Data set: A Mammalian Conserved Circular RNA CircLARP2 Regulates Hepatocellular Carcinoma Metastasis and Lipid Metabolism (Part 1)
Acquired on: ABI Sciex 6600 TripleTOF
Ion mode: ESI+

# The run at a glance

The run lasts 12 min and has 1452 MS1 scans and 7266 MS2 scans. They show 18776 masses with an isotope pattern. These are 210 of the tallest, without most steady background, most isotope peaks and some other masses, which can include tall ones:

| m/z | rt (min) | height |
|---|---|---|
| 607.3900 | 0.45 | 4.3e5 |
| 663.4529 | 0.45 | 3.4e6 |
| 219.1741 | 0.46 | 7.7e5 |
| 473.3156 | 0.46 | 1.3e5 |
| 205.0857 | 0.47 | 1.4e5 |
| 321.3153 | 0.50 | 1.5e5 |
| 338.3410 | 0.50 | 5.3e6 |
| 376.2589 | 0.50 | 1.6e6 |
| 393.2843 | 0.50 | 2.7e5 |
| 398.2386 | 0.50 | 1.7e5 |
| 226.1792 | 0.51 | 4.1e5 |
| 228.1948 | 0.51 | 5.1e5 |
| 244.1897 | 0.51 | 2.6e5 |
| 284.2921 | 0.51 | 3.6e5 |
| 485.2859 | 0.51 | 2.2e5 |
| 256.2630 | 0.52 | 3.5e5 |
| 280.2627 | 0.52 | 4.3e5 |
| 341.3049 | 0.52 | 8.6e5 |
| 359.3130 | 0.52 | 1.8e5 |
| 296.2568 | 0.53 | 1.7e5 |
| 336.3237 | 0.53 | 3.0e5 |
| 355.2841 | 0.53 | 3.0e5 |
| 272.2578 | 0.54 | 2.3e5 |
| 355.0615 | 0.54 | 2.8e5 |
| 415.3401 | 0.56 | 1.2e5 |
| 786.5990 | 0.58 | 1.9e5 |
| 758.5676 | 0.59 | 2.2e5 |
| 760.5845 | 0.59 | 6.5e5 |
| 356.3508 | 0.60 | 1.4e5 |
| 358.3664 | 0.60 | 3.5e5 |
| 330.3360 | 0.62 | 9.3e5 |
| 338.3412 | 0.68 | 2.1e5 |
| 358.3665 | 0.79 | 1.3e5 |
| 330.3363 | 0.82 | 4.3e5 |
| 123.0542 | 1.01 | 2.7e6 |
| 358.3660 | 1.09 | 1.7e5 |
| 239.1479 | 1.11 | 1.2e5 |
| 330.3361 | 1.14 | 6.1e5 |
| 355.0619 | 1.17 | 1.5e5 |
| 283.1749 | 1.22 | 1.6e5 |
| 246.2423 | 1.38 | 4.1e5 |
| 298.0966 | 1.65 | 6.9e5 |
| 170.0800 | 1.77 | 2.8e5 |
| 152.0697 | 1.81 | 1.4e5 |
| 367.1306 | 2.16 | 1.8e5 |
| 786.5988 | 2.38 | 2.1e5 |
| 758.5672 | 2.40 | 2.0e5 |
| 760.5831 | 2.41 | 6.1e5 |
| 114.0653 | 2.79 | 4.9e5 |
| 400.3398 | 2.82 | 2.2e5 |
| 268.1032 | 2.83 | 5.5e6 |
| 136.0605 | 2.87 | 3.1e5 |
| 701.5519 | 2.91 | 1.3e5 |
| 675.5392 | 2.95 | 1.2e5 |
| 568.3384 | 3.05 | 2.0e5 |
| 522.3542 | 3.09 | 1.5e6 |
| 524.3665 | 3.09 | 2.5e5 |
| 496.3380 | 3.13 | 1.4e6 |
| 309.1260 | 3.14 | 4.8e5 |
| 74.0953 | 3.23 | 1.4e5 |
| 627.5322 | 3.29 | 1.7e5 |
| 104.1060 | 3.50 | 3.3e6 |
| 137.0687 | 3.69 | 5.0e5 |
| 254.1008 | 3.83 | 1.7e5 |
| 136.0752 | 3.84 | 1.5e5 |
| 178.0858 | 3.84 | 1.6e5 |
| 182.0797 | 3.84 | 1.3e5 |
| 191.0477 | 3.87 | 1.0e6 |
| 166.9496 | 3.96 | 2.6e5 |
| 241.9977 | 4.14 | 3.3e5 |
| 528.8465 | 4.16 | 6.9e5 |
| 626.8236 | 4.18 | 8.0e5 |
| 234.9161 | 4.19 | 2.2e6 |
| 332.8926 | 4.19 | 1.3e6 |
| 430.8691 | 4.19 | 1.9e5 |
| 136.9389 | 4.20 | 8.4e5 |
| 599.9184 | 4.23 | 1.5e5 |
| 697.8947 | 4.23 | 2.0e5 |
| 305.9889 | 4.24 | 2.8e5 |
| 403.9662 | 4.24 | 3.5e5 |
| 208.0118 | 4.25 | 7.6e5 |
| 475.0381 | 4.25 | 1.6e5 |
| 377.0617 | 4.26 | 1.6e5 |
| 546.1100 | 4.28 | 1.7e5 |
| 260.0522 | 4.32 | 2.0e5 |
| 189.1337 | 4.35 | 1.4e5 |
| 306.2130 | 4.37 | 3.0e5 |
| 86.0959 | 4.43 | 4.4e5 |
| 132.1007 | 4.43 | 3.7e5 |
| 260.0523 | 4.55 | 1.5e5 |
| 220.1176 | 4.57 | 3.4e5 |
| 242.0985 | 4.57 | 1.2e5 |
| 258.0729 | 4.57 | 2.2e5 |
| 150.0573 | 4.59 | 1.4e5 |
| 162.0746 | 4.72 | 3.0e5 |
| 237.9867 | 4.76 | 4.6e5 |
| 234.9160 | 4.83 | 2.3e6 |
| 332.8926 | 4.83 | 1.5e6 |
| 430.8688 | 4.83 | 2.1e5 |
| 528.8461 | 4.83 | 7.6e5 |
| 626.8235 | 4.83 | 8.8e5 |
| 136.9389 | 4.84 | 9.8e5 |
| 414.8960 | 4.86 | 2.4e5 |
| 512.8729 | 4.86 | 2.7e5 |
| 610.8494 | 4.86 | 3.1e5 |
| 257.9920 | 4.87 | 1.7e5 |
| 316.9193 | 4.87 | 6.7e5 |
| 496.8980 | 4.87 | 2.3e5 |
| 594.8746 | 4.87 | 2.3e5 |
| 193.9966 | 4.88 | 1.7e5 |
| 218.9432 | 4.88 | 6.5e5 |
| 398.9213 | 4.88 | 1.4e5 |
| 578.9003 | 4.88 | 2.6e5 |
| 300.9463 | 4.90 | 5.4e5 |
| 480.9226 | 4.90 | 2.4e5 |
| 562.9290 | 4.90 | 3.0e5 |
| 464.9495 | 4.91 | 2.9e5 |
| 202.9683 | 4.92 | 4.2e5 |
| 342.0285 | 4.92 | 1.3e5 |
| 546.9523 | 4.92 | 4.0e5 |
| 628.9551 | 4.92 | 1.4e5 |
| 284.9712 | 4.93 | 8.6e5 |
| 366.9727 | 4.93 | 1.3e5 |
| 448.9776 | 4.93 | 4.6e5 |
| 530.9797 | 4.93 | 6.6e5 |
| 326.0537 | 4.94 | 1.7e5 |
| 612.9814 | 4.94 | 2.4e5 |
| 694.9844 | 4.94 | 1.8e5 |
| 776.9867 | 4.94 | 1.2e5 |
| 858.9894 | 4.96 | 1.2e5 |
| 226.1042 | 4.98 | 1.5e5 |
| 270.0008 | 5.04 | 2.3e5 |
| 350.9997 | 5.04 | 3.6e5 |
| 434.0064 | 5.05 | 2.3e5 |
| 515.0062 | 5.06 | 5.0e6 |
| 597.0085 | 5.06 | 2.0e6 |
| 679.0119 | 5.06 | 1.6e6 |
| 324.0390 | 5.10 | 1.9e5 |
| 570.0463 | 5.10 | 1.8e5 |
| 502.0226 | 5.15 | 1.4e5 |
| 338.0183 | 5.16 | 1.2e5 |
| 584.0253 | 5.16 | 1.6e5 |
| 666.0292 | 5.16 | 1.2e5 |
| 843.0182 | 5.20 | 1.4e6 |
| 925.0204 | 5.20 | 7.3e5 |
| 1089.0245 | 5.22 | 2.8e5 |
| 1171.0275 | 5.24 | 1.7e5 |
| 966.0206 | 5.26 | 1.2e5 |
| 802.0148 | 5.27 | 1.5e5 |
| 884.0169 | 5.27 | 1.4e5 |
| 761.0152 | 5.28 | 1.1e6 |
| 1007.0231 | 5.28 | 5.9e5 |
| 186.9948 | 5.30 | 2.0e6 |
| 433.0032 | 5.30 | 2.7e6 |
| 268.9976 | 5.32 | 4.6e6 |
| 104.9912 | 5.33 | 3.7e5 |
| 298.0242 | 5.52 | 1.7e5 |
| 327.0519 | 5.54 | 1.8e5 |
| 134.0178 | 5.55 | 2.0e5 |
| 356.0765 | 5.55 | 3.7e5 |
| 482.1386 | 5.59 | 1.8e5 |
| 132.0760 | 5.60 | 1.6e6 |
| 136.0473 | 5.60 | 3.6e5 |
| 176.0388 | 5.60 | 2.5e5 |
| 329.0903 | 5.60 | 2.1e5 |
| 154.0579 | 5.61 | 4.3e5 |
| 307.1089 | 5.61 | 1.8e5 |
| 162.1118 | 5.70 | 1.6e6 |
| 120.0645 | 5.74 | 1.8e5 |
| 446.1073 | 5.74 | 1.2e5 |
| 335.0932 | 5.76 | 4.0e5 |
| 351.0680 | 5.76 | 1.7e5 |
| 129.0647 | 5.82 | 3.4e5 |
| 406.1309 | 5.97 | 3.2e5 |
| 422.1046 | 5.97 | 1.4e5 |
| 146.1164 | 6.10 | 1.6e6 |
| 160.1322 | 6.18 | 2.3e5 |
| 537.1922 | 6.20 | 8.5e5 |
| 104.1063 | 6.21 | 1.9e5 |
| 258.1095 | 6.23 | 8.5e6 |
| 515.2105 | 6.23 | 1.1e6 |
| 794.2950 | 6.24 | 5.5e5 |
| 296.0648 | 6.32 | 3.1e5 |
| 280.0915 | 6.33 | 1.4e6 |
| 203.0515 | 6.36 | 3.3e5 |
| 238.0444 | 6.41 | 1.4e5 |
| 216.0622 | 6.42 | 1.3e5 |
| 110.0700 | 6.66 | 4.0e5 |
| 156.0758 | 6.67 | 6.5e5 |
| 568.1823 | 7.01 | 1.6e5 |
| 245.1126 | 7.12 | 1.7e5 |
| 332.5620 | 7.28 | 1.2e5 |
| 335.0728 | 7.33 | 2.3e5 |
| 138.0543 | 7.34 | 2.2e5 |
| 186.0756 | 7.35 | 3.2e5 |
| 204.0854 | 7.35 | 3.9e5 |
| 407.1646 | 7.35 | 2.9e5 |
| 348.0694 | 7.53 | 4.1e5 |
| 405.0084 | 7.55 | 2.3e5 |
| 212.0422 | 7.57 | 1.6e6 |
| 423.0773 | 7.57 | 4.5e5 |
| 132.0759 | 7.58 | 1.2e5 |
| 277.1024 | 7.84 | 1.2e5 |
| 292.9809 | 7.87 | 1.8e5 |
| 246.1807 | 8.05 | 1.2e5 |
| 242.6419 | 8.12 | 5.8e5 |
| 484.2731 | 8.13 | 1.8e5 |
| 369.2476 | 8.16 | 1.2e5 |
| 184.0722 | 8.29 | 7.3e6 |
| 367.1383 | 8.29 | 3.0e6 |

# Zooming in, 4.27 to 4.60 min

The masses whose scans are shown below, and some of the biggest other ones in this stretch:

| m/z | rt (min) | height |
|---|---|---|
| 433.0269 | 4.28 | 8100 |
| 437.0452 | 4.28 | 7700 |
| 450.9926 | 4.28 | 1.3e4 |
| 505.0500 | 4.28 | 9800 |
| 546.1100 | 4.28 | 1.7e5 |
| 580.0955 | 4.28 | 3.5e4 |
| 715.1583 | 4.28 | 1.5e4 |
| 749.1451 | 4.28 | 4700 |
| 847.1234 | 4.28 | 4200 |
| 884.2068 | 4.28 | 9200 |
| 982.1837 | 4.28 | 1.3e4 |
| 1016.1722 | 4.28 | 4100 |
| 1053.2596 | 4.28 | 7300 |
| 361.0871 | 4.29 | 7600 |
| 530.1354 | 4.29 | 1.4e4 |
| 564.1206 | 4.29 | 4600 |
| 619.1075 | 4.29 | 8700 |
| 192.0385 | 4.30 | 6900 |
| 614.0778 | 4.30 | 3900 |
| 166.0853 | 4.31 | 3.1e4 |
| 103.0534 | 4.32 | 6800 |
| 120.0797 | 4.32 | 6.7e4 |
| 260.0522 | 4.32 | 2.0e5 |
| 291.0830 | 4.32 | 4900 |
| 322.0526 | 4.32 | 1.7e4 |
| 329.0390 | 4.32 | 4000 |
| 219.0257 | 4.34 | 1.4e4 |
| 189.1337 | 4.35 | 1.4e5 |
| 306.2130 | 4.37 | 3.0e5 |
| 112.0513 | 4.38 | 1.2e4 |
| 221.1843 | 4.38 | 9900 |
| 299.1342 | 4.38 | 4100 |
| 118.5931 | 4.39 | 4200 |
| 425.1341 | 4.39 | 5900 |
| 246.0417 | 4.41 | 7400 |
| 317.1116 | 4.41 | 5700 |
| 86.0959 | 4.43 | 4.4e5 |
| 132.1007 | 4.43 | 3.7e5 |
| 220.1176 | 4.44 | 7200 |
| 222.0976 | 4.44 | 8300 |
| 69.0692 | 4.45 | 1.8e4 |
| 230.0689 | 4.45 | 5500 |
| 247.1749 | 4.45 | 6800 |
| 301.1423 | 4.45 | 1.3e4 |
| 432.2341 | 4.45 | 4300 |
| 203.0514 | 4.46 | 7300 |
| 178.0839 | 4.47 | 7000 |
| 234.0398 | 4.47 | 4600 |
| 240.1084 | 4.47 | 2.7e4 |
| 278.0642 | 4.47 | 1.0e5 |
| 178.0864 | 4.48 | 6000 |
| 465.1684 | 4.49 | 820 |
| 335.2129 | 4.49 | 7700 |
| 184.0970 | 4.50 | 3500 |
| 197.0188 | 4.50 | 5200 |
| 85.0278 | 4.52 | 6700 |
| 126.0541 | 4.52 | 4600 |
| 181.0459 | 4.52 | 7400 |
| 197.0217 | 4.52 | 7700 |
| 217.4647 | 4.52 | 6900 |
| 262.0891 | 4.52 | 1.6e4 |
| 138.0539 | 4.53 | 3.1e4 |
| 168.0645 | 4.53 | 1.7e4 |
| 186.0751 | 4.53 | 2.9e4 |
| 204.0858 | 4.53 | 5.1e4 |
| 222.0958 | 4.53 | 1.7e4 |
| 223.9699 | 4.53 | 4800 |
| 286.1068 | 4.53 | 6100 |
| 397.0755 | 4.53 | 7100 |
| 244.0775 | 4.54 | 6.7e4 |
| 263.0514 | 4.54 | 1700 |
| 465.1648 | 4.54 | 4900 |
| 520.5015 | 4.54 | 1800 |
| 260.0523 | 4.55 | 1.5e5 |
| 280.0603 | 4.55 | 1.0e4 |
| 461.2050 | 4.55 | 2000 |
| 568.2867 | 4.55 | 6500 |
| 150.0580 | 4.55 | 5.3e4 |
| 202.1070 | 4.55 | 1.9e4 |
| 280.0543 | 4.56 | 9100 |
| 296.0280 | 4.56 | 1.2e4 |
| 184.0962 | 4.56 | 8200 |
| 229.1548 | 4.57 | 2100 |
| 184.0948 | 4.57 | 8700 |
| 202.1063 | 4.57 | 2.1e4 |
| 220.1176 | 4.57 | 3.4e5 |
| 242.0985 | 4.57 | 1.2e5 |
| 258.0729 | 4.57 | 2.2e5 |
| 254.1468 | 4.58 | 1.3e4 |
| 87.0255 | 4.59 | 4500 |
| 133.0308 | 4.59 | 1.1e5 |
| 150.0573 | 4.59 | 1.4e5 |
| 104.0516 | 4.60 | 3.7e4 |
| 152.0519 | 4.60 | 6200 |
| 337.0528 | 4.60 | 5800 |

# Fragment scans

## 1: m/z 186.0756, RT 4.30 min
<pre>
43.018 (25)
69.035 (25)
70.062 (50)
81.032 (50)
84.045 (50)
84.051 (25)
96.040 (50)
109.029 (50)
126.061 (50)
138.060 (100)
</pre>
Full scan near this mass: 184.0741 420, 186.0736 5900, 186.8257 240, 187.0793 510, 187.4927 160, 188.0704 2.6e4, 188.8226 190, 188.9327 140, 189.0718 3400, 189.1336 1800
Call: Tentative composition C8H12NO4+. Some main peaks are unassigned, so the spectrum may be mixed.

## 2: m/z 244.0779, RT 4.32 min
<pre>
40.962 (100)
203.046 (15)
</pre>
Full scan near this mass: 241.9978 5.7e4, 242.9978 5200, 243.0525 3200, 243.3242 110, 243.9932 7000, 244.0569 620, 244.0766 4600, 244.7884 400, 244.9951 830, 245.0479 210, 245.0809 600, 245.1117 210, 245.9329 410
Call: Tentative composition C8H15NNaO6+. This scan alone may not settle the call. Some main peaks are unassigned, so the spectrum may be mixed. The spectrum may be mixed.

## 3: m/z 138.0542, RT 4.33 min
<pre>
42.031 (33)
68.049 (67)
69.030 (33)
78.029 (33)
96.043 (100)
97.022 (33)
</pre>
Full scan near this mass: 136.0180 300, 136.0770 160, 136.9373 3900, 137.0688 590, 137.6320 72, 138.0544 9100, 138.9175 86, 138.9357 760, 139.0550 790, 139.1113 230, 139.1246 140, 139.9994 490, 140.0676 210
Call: Composition C7H8NO2+; not identified further. This scan alone may not settle the call.
Assigned peaks: m/z 68.049 C4H6N+ (C3H2O2 lost); m/z 96.043 C5H6NO+ (C2H2O lost)

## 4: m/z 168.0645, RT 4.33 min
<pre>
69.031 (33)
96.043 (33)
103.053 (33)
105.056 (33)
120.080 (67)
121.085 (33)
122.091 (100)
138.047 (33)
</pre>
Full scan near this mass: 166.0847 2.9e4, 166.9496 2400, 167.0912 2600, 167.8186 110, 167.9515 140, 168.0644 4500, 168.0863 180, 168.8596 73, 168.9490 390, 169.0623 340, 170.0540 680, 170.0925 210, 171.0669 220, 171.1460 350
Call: Composition C8H10NO3+; not identified further. This scan alone may not settle the call. Some main peaks are unassigned, so the spectrum may be mixed.

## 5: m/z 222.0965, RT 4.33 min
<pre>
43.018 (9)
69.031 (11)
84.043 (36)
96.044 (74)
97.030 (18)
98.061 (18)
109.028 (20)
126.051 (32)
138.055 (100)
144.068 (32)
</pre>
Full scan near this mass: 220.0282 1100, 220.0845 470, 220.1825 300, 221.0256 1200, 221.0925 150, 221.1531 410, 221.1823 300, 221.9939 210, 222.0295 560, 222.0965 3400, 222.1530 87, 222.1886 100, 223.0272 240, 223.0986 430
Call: Appears at about the same time as scan 2, and together they fit one molecule, C8H15NO6, as [M+Na]+ there and [M+H]+ here. So this ion is probably C8H16NO6+.
Structure candidates for C8H15NO6 [M+H]+, most likely first: N-acetylglucosamine, CC(=O)NC1C(O)OC(CO)C(O)C1O: 0.38; N-Acetyl-D-Mannosamine, CC(=O)NC(C=O)C(O)C(O)C(O)CO: 0.11; CC(=O)NC(C(=O)C(O)CO)C(O)CO: 0.04; other: 0.47
Assigned peaks: m/z 43.018 C2H3O+; m/z 84.043 C4H6NO+; m/z 96.044 C5H6NO+; m/z 98.061 C5H8NO+; m/z 109.028 C6H5O2+; m/z 138.055 C7H8NO2+

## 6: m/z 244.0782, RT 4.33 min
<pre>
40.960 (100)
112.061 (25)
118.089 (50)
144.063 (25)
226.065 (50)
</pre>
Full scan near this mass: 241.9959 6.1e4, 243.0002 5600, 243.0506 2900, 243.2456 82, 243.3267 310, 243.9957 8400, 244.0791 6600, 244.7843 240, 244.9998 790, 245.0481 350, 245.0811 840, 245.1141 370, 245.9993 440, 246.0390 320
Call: Elutes with scan 5, and the two masses fit one molecule, C8H15NO6, as [M+H]+ there and [M+Na]+ here. The ion is then C8H15NNaO6+.

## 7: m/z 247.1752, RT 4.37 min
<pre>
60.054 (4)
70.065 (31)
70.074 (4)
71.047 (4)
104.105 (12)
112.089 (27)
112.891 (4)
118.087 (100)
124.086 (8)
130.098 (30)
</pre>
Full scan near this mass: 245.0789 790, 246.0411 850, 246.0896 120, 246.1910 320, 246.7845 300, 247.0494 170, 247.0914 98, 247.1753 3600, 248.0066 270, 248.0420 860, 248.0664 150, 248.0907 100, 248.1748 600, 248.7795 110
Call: Formula candidates: C10H23N4O3+ 0.23. Small ions: 118.087 C5H12NO2+, 70.065 C4H8N+.

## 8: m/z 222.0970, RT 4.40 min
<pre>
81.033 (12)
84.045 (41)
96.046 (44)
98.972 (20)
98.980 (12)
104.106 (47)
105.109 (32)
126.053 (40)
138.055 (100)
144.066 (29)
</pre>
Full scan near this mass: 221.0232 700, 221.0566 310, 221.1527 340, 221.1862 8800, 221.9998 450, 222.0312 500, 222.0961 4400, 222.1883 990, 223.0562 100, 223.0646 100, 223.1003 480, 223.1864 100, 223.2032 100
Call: Elutes with scan 2, and together they fit one molecule, C8H15NO6, as [M+Na]+ there and [M+H]+ here. [M+H]+ of C8H15NO6; a weak lead is N-acetylglucosamine, CC(=O)NC1C(O)OC(CO)C(O)C1O or something close to it.
Structure candidates for C8H15NO6 [M+H]+, most likely first: N-acetylglucosamine, CC(=O)NC1C(O)OC(CO)C(O)C1O: 0.18; other: 0.82
Assigned peaks: m/z 81.033 C5H5O+; m/z 84.045 C4H6NO+; m/z 96.046 C5H6NO+; m/z 104.106 C5H14NO+; m/z 126.053 C6H8NO2+; m/z 138.055 C7H8NO2+; m/z 144.066 C6H10NO3+ (C2H6O3 lost)

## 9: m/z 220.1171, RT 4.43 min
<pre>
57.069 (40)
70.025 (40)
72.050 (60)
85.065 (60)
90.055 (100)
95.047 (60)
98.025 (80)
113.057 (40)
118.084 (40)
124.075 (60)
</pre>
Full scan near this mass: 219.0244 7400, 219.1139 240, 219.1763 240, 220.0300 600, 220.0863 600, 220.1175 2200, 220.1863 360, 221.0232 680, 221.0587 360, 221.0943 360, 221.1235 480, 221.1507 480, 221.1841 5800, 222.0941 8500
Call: [M+H]+ of C9H17NO5; probably pantothenic acid, CC(C)(CO)C(O)C(=O)NCCC(=O)O or a near isomer.
Structure candidates for C9H17NO5 [M+H]+, most likely first: pantothenic acid, CC(C)(CO)C(O)C(=O)NCCC(=O)O: 0.33; other: 0.67
Assigned peaks: m/z 57.069 C4H9+; m/z 85.065 C5H9O+; m/z 90.055 C3H8NO2+; m/z 98.025 C4H4NO2+; m/z 124.075 C7H10NO+

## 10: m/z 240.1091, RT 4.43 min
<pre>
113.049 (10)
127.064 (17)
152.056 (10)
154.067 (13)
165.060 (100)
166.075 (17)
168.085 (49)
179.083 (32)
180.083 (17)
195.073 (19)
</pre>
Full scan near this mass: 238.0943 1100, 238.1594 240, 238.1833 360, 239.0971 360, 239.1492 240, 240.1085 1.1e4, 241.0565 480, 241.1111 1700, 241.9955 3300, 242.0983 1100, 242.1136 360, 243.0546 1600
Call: Tentatively Dihydrobiopterin, CC(O)C(O)C1=Nc2c([nH]c(N)nc2=O)NC1 (C9H13N5O3, [M+H]+). Some main peaks are unassigned, so the spectrum may be mixed.

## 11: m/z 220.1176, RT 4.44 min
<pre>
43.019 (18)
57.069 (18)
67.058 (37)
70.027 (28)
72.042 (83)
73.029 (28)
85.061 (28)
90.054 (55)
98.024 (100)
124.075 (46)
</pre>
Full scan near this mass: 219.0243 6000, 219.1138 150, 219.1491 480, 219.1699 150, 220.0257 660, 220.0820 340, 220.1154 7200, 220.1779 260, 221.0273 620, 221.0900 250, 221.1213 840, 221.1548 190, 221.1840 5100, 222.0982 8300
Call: Composition C9H18NO5+; not identified further. This scan alone may not settle the call.

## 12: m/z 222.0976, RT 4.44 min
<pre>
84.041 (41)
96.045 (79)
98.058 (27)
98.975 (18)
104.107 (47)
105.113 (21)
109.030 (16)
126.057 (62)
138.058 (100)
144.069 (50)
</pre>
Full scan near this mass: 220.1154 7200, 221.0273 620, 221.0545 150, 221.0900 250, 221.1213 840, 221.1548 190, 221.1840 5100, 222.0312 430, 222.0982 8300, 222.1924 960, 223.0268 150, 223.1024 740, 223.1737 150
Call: Composition C8H16NO6+; not identified further. This scan alone may not settle the call. Some main peaks are unassigned, so the spectrum may be mixed.

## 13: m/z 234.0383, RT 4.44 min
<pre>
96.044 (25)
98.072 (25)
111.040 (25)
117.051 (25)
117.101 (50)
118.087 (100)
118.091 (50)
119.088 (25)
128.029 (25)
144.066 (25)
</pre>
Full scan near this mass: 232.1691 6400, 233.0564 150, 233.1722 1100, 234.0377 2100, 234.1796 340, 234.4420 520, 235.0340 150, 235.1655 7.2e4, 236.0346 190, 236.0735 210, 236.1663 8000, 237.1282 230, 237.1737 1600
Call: Unknown.

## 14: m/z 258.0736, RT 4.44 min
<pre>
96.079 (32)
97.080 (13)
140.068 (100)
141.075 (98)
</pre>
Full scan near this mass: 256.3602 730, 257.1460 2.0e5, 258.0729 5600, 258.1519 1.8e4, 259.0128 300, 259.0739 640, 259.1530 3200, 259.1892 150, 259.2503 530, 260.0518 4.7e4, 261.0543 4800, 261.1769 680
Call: Elutes with scan 9, and the two masses fit one molecule, C9H17NO5, as [M+H]+ there and [M+K]+ here. Going by this scan only: Formula candidates: C12H13NNaO4+ 0.13. The spectrum may be mixed.

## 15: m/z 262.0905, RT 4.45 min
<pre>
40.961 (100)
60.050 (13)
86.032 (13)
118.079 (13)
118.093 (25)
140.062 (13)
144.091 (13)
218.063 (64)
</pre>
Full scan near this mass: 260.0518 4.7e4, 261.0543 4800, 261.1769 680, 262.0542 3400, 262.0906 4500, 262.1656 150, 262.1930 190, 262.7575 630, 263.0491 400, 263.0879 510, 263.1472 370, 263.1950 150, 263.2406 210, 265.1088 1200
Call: Tentative composition C9H13N5NaO3+. Another ion of the same compound would help confirm this. Some main peaks are unassigned, so the spectrum may be mixed. The spectrum may be mixed.

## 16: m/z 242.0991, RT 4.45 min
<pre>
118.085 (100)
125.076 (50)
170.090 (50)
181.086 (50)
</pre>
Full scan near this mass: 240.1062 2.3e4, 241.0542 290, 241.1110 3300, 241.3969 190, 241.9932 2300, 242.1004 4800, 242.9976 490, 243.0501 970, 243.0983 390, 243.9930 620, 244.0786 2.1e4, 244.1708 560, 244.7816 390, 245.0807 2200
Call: Comes out with scan 9, and together they fit one molecule, C9H17NO5, as [M+H]+ there and [M+Na]+ here. Tentatively pantothenic acid, CC(C)(CO)C(O)C(=O)NCCC(=O)O (C9H17NO5, [M+Na]+). This scan alone may not settle the call.
Structure candidates for C9H17NO5 [M+Na]+, most likely first: pantothenic acid, CC(C)(CO)C(O)C(=O)NCCC(=O)O: 0.59; other: 0.41
Assigned peaks: m/z 118.085 C5H12NO2+

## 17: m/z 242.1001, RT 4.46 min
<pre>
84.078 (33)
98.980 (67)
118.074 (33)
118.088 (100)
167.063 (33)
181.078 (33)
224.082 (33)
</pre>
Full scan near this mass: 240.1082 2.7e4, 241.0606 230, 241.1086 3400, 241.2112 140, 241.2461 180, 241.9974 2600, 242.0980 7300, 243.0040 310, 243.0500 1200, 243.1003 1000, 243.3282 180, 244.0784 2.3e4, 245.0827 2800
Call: Appears at about the same time as scan 9, and together they fit one molecule, C9H17NO5, as [M+H]+ there and [M+Na]+ here. The ion is then C9H17NNaO5+.

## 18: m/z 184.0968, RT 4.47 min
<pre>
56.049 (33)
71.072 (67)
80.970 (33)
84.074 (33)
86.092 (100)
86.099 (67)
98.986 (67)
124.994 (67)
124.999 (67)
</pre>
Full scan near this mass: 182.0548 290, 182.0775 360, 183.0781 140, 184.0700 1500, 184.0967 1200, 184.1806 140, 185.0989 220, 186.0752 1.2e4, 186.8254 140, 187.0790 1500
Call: Tentative composition C9H14NO3+. Another ion of the same compound would help confirm this. Some main peaks are unassigned, so the spectrum may be mixed. The spectrum may be mixed.

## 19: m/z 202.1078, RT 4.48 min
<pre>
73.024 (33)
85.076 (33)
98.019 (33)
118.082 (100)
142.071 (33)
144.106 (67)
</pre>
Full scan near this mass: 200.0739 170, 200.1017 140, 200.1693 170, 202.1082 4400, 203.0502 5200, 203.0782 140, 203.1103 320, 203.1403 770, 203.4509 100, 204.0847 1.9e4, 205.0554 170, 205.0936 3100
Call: Composition C9H16NO4+; not identified further. Another ion of the same compound would help confirm this. Some main peaks are unassigned, so the spectrum may be mixed.

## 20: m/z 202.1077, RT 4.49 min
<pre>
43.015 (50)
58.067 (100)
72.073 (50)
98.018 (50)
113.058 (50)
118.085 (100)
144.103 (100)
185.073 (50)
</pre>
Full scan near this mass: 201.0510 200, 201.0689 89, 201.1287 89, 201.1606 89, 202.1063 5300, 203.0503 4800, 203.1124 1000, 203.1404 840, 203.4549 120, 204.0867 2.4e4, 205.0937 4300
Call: Composition C9H16NO4+; not identified further. Another ion of the same compound would help confirm this. Some main peaks are unassigned, so the spectrum may be mixed.

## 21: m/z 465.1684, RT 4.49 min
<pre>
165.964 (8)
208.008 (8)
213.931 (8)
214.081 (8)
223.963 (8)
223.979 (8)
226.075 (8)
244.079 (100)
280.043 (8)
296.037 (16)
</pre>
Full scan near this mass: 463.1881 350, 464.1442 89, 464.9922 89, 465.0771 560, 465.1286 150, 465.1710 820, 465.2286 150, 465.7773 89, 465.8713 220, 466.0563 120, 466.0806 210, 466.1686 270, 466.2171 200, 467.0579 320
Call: Tentative composition C16H30N2NaO12+. Another ion of the same compound would help confirm this. The spectrum may be mixed.
Assigned peaks: m/z 244.079 C8H15NNaO6+

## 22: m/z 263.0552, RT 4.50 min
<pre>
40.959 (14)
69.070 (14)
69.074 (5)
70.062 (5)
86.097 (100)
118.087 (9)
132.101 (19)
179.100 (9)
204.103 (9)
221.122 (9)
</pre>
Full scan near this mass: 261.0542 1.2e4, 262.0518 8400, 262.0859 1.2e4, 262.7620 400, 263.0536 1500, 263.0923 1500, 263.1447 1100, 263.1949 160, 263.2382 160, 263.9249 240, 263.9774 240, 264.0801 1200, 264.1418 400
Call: Small ions: 118.087 C5H12NO2+, 86.097 C5H12N+. The spectrum may be mixed.

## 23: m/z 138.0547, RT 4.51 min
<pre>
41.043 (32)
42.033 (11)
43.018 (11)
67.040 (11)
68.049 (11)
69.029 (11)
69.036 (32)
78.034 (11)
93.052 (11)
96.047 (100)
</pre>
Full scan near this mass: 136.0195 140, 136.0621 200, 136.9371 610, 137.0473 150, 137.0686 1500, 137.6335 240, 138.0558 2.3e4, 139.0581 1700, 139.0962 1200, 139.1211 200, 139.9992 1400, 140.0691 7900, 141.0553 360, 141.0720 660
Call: Elutes with scan 5, whose fragments include this mass, so it may be a piece formed before the scan. Without that clue: Composition C7H8NO2+; not identified further. This scan alone may not settle the call. Some main peaks are unassigned, so the spectrum may be mixed.

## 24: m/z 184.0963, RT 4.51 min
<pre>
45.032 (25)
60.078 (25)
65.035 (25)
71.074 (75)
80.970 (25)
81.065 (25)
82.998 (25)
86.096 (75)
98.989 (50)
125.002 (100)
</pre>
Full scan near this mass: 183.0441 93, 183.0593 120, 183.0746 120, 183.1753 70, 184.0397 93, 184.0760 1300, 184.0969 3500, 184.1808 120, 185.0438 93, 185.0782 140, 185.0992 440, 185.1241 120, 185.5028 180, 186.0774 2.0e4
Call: Composition C9H14NO3+; not identified further. Another ion of the same compound would help confirm this. Some main peaks are unassigned, so the spectrum may be mixed.

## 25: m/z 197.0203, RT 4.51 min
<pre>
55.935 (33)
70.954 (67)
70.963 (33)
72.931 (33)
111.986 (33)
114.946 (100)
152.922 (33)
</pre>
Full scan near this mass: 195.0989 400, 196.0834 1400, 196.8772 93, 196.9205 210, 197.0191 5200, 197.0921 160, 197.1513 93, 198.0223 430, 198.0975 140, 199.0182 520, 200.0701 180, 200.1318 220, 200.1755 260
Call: Reads as inorganic or metal-containing ion.

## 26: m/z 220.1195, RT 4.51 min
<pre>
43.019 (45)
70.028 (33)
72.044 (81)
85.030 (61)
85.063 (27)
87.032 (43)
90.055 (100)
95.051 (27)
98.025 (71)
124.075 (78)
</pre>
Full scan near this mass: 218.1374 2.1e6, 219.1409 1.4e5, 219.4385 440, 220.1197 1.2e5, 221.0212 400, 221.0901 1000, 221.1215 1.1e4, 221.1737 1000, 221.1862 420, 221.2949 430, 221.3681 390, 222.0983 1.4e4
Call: [M+H]+ of pantothenic acid (C9H17NO5); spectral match. CC(C)(CO)C(O)C(=O)NCCC(=O)O.
Assigned peaks: m/z 43.019 C2H3O+; m/z 70.028 C3H4NO+; m/z 72.044 C3H6NO+; m/z 90.055 C3H8NO2+; m/z 98.025 C4H4NO2+; m/z 124.075 C7H10NO+

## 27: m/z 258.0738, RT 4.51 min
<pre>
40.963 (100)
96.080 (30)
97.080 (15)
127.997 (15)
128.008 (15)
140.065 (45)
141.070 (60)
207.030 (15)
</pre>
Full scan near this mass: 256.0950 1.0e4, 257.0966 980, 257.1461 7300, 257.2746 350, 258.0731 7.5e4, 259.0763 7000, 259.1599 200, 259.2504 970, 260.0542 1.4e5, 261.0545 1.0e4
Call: Comes out with scan 9, and the two masses fit one molecule, C9H17NO5, as [M+H]+ there and [M+K]+ here. The ion is then C9H17KNO5+.

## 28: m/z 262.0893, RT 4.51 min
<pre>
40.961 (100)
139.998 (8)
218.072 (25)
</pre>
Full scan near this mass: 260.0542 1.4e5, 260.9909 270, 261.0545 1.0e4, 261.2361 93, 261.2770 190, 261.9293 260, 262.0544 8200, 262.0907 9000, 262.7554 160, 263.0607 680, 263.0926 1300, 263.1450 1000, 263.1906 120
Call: Tentative composition C9H13N5NaO3+. Another ion of the same compound would help confirm this. Some main peaks are unassigned, so the spectrum may be mixed. The spectrum may be mixed.

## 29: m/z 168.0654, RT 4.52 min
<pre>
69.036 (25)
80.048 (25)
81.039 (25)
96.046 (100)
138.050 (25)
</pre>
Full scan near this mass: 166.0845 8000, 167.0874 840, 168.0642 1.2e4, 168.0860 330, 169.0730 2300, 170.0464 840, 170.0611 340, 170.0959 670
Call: Composition C8H10NO3+; not identified further. This scan alone may not settle the call.
Assigned peaks: m/z 80.048 C5H6N+ (C3H4O3 lost); m/z 96.046 C5H6NO+ (C3H4O2 lost)

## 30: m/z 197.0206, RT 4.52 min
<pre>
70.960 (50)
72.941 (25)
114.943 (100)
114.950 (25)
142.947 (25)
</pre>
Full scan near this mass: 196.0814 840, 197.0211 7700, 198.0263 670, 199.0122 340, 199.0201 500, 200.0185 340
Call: Tentative composition C7H10KO4+.

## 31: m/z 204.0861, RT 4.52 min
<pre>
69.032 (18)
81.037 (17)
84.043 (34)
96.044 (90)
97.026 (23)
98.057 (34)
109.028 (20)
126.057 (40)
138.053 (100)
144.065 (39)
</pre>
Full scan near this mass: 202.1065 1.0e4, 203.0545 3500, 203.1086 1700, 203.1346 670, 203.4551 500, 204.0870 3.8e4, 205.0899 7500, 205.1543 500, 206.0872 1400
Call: Composition C8H14NO5+; not identified further. Another ion of the same compound would help confirm this.
Assigned peaks: m/z 69.032 C4H5O+; m/z 84.043 C4H6NO+; m/z 96.044 C5H6NO+; m/z 109.028 C6H5O2+; m/z 138.053 C7H8NO2+; m/z 144.065 C6H10NO3+ (C2H4O2 lost)

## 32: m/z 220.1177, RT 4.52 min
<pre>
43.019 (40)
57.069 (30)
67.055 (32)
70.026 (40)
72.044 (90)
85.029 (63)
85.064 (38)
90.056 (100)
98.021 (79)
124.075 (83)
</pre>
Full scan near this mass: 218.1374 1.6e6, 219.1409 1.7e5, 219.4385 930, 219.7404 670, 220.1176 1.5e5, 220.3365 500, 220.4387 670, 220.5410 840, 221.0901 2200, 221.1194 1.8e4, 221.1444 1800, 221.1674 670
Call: [M+H]+ of pantothenic acid (C9H17NO5); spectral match. CC(C)(CO)C(O)C(=O)NCCC(=O)O.
Assigned peaks: m/z 43.019 C2H3O+; m/z 57.069 C4H9+; m/z 67.055 C5H7+; m/z 72.044 C3H6NO+; m/z 85.064 C5H9O+; m/z 90.056 C3H8NO2+; m/z 124.075 C7H10NO+

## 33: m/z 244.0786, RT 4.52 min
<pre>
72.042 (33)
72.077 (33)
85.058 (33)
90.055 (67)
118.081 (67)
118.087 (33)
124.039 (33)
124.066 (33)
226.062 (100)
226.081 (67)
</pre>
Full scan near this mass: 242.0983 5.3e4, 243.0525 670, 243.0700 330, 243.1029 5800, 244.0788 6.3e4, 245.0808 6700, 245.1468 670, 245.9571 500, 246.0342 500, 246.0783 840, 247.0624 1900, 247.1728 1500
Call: Elutes with scan 8, and the two masses fit one molecule, C8H15NO6, as [M+H]+ there and [M+Na]+ here. So this ion is probably C8H15NNaO6+.

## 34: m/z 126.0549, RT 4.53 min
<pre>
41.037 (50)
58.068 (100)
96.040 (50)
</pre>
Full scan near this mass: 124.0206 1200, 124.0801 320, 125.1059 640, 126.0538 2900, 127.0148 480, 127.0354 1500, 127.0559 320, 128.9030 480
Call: Tentative composition C6H8NO2+. Some main peaks are unassigned, so the spectrum may be mixed.

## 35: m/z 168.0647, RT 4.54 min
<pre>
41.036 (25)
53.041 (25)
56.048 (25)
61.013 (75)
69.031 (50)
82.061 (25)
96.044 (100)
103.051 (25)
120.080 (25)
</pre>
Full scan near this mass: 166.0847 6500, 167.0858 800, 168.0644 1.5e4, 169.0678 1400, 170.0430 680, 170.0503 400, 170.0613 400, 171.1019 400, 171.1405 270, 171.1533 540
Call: Tentative composition C8H10NO3+. Some main peaks are unassigned, so the spectrum may be mixed.

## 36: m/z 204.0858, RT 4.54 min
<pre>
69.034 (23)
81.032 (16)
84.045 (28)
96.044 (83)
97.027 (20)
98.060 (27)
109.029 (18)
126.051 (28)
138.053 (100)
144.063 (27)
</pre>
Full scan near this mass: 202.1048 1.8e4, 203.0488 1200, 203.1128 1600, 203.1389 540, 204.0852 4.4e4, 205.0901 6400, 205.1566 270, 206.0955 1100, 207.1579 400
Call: Composition C8H14NO5+; not identified further. Another ion of the same compound would help confirm this.
Assigned peaks: m/z 69.034 C4H5O+; m/z 81.032 C5H5O+; m/z 84.045 C4H6NO+; m/z 96.044 C5H6NO+; m/z 97.027 C5H5O2+; m/z 98.060 C5H8NO+; m/z 109.029 C6H5O2+; m/z 138.053 C7H8NO2+

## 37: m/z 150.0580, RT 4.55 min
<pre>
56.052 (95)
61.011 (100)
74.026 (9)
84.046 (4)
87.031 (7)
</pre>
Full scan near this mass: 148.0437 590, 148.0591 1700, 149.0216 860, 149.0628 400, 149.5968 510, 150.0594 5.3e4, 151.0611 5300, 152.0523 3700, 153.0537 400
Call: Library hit: Methionine; C5H11NO2S; [M+H]+; CSCCC(N)C(=O)O.
Assigned peaks: m/z 61.011 C2H5S+ (C3H7NO2 lost)

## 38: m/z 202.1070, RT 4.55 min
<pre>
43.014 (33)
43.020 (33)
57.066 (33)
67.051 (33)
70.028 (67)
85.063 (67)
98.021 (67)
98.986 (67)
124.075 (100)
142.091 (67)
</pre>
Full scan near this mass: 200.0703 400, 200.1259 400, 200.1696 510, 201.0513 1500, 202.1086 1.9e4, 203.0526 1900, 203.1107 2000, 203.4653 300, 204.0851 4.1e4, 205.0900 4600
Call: [M+H-H2O]+ of C9H17NO5; a weak lead is pantothenic acid, CC(C)(CO)C(O)C(=O)NCCC(=O)O or something close to it. Some main peaks are unassigned, so the spectrum may be mixed.

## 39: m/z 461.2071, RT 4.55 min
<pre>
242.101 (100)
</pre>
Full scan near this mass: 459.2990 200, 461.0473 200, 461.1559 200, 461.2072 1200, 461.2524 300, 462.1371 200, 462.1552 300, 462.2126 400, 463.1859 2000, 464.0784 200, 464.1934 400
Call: Tentatively pantothenic acid, CC(C)(CO)C(O)C(=O)NCCC(=O)O (C9H17NO5, [2M+Na]+). Another ion of the same compound would help confirm this.

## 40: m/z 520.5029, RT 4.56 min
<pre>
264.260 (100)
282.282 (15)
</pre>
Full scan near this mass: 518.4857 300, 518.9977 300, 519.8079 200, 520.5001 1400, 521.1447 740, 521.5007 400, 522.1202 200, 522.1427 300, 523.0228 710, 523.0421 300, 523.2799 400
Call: Composition C34H66NO2+; not identified further. This scan alone may not settle the call. Some main peaks are unassigned, so the spectrum may be mixed.

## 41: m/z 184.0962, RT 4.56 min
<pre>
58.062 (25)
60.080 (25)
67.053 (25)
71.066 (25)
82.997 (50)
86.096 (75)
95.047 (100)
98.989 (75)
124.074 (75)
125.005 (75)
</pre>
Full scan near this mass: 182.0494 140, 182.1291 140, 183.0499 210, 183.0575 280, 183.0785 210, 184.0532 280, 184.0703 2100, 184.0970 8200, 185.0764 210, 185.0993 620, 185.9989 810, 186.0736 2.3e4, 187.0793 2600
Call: Composition C9H14NO3+; not identified further. Another ion of the same compound would help confirm this. Some main peaks are unassigned, so the spectrum may be mixed.

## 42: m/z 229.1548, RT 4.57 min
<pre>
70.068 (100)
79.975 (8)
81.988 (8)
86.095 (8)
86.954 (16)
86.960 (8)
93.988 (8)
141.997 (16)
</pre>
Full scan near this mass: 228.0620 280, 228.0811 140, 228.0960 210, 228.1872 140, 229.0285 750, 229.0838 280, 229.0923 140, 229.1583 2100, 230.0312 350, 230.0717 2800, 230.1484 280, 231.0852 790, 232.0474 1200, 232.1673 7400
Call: Tentative composition C11H21N2O3+. This scan alone may not settle the call. Some main peaks are unassigned, so the spectrum may be mixed.

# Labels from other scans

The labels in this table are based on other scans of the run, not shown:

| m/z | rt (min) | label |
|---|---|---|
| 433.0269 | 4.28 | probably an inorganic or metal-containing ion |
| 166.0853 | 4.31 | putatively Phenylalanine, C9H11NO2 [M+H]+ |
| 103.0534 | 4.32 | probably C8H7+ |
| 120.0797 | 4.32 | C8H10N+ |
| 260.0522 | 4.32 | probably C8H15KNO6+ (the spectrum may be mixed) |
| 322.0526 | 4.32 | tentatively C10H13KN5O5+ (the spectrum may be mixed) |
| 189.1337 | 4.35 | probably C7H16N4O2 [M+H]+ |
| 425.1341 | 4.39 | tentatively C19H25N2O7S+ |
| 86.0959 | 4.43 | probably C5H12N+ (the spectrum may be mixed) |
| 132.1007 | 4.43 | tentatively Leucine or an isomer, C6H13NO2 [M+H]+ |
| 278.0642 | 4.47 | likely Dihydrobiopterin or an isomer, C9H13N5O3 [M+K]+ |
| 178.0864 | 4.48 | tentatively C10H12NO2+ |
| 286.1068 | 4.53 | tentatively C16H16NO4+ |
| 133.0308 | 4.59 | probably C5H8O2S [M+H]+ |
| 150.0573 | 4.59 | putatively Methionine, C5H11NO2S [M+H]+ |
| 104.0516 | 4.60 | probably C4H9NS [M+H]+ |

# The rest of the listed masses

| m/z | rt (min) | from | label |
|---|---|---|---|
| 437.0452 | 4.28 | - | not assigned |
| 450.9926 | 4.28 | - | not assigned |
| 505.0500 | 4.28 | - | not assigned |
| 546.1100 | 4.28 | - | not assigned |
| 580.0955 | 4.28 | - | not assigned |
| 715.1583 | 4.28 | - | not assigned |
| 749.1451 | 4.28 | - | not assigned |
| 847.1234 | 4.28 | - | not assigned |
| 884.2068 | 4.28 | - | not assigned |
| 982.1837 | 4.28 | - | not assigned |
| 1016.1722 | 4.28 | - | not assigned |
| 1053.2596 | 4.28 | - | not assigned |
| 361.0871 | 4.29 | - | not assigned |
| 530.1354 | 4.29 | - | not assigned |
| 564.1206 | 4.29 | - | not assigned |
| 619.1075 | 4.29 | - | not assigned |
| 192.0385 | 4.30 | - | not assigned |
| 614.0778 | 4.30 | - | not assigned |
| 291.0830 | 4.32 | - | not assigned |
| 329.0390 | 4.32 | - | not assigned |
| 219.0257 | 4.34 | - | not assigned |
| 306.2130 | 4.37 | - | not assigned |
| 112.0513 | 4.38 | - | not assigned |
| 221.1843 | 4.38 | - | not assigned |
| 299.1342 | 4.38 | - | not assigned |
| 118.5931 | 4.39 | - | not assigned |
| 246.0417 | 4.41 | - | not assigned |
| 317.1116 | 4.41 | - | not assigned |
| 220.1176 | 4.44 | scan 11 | probably C9H18NO5+ |
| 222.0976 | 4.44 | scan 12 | probably C8H16NO6+ (the spectrum may be mixed) |
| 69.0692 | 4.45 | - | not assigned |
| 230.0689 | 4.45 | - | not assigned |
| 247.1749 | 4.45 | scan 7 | not assigned |
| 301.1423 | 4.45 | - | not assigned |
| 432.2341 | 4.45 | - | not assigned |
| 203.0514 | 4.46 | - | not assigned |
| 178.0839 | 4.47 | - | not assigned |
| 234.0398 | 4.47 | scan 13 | not assigned |
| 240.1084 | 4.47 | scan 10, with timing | probably [M+H]+ of the molecule that gives 278.0642 (likely Dihydrobiopterin or an isomer) |
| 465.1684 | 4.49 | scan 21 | tentatively C16H30N2NaO12+ (the spectrum may be mixed) |
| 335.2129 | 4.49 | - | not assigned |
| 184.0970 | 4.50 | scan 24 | probably C9H14NO3+ (the spectrum may be mixed) |
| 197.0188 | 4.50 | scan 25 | probably an inorganic or metal-containing ion |
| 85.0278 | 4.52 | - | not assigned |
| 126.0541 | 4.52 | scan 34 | tentatively C6H8NO2+ (the spectrum may be mixed) |
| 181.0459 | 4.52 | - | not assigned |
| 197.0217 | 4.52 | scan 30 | tentatively C7H10KO4+ |
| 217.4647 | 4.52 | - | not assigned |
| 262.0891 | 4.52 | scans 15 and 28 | tentatively C9H13N5NaO3+ (the spectrum may be mixed) |
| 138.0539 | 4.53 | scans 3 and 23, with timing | C7H8NO2+, probably an in-source fragment of the molecule that gives 222.0958 (tentatively N-acetylglucosamine or an isomer) |
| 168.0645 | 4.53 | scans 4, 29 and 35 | probably C8H10NO3+ (the spectrum may be mixed) |
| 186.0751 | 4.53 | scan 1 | tentatively C8H12NO4+ (the spectrum may be mixed) |
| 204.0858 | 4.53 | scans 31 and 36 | probably C8H14NO5+ |
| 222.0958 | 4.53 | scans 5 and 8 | tentatively N-acetylglucosamine or an isomer, C8H15NO6 [M+H]+ |
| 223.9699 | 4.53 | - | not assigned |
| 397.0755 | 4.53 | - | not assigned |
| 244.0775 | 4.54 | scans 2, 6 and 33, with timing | probably [M+Na]+ of the molecule that gives 222.0958 (tentatively N-acetylglucosamine or an isomer) |
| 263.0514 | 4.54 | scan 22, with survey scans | probably an isotope peak of 260.0523 |
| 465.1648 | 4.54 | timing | probably [2M+Na]+ of the molecule that gives 222.0958 (tentatively N-acetylglucosamine or an isomer) |
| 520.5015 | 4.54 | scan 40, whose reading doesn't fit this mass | not assigned |
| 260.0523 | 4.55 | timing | probably [M+K]+ of the molecule that gives 222.0958 (tentatively N-acetylglucosamine or an isomer) |
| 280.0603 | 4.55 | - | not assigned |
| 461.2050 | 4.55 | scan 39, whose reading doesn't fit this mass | not assigned |
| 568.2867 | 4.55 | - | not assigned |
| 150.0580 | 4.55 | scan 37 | putatively Methionine, C5H11NO2S [M+H]+ |
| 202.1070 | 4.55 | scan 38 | tentatively pantothenic acid or an isomer, C9H17NO5 [M+H-H2O]+ (the spectrum may be mixed) |
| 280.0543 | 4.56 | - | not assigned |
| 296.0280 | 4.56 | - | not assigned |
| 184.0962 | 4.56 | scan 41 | probably C9H14NO3+ (the spectrum may be mixed) |
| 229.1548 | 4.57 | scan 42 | tentatively C11H21N2O3+ (the spectrum may be mixed) |
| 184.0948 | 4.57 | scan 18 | tentatively C9H14NO3+ (the spectrum may be mixed) |
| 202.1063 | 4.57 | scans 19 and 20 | probably C9H16NO4+ (the spectrum may be mixed) |
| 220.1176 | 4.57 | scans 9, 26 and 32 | likely pantothenic acid or an isomer, C9H17NO5 [M+H]+ |
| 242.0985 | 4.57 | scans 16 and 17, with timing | probably [M+Na]+ of the molecule that gives 220.1176 (likely pantothenic acid or an isomer) |
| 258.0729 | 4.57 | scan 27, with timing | probably [M+K]+ of the molecule that gives 220.1176 (likely pantothenic acid or an isomer) |
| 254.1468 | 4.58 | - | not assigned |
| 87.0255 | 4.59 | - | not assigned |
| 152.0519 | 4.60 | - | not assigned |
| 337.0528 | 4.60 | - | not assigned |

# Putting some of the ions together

- At 4.47 min, 2 masses probably come from one molecule, likely Dihydrobiopterin or an isomer (C9H13N5O3): 278.0642 [M+K]+ and 240.1084 [M+H]+.
- At 4.53 min, 5 masses probably come from one molecule, tentatively N-acetylglucosamine or an isomer (C8H15NO6): 222.0958 [M+H]+, 244.0775 [M+Na]+, 260.0523 [M+K]+, 465.1648 [2M+Na]+ and 138.0539 fragment.
- At 4.57 min, 3 masses probably come from one molecule, likely pantothenic acid or an isomer (C9H17NO5): 220.1176 [M+H]+, 242.0985 [M+Na]+ and 258.0729 [M+K]+.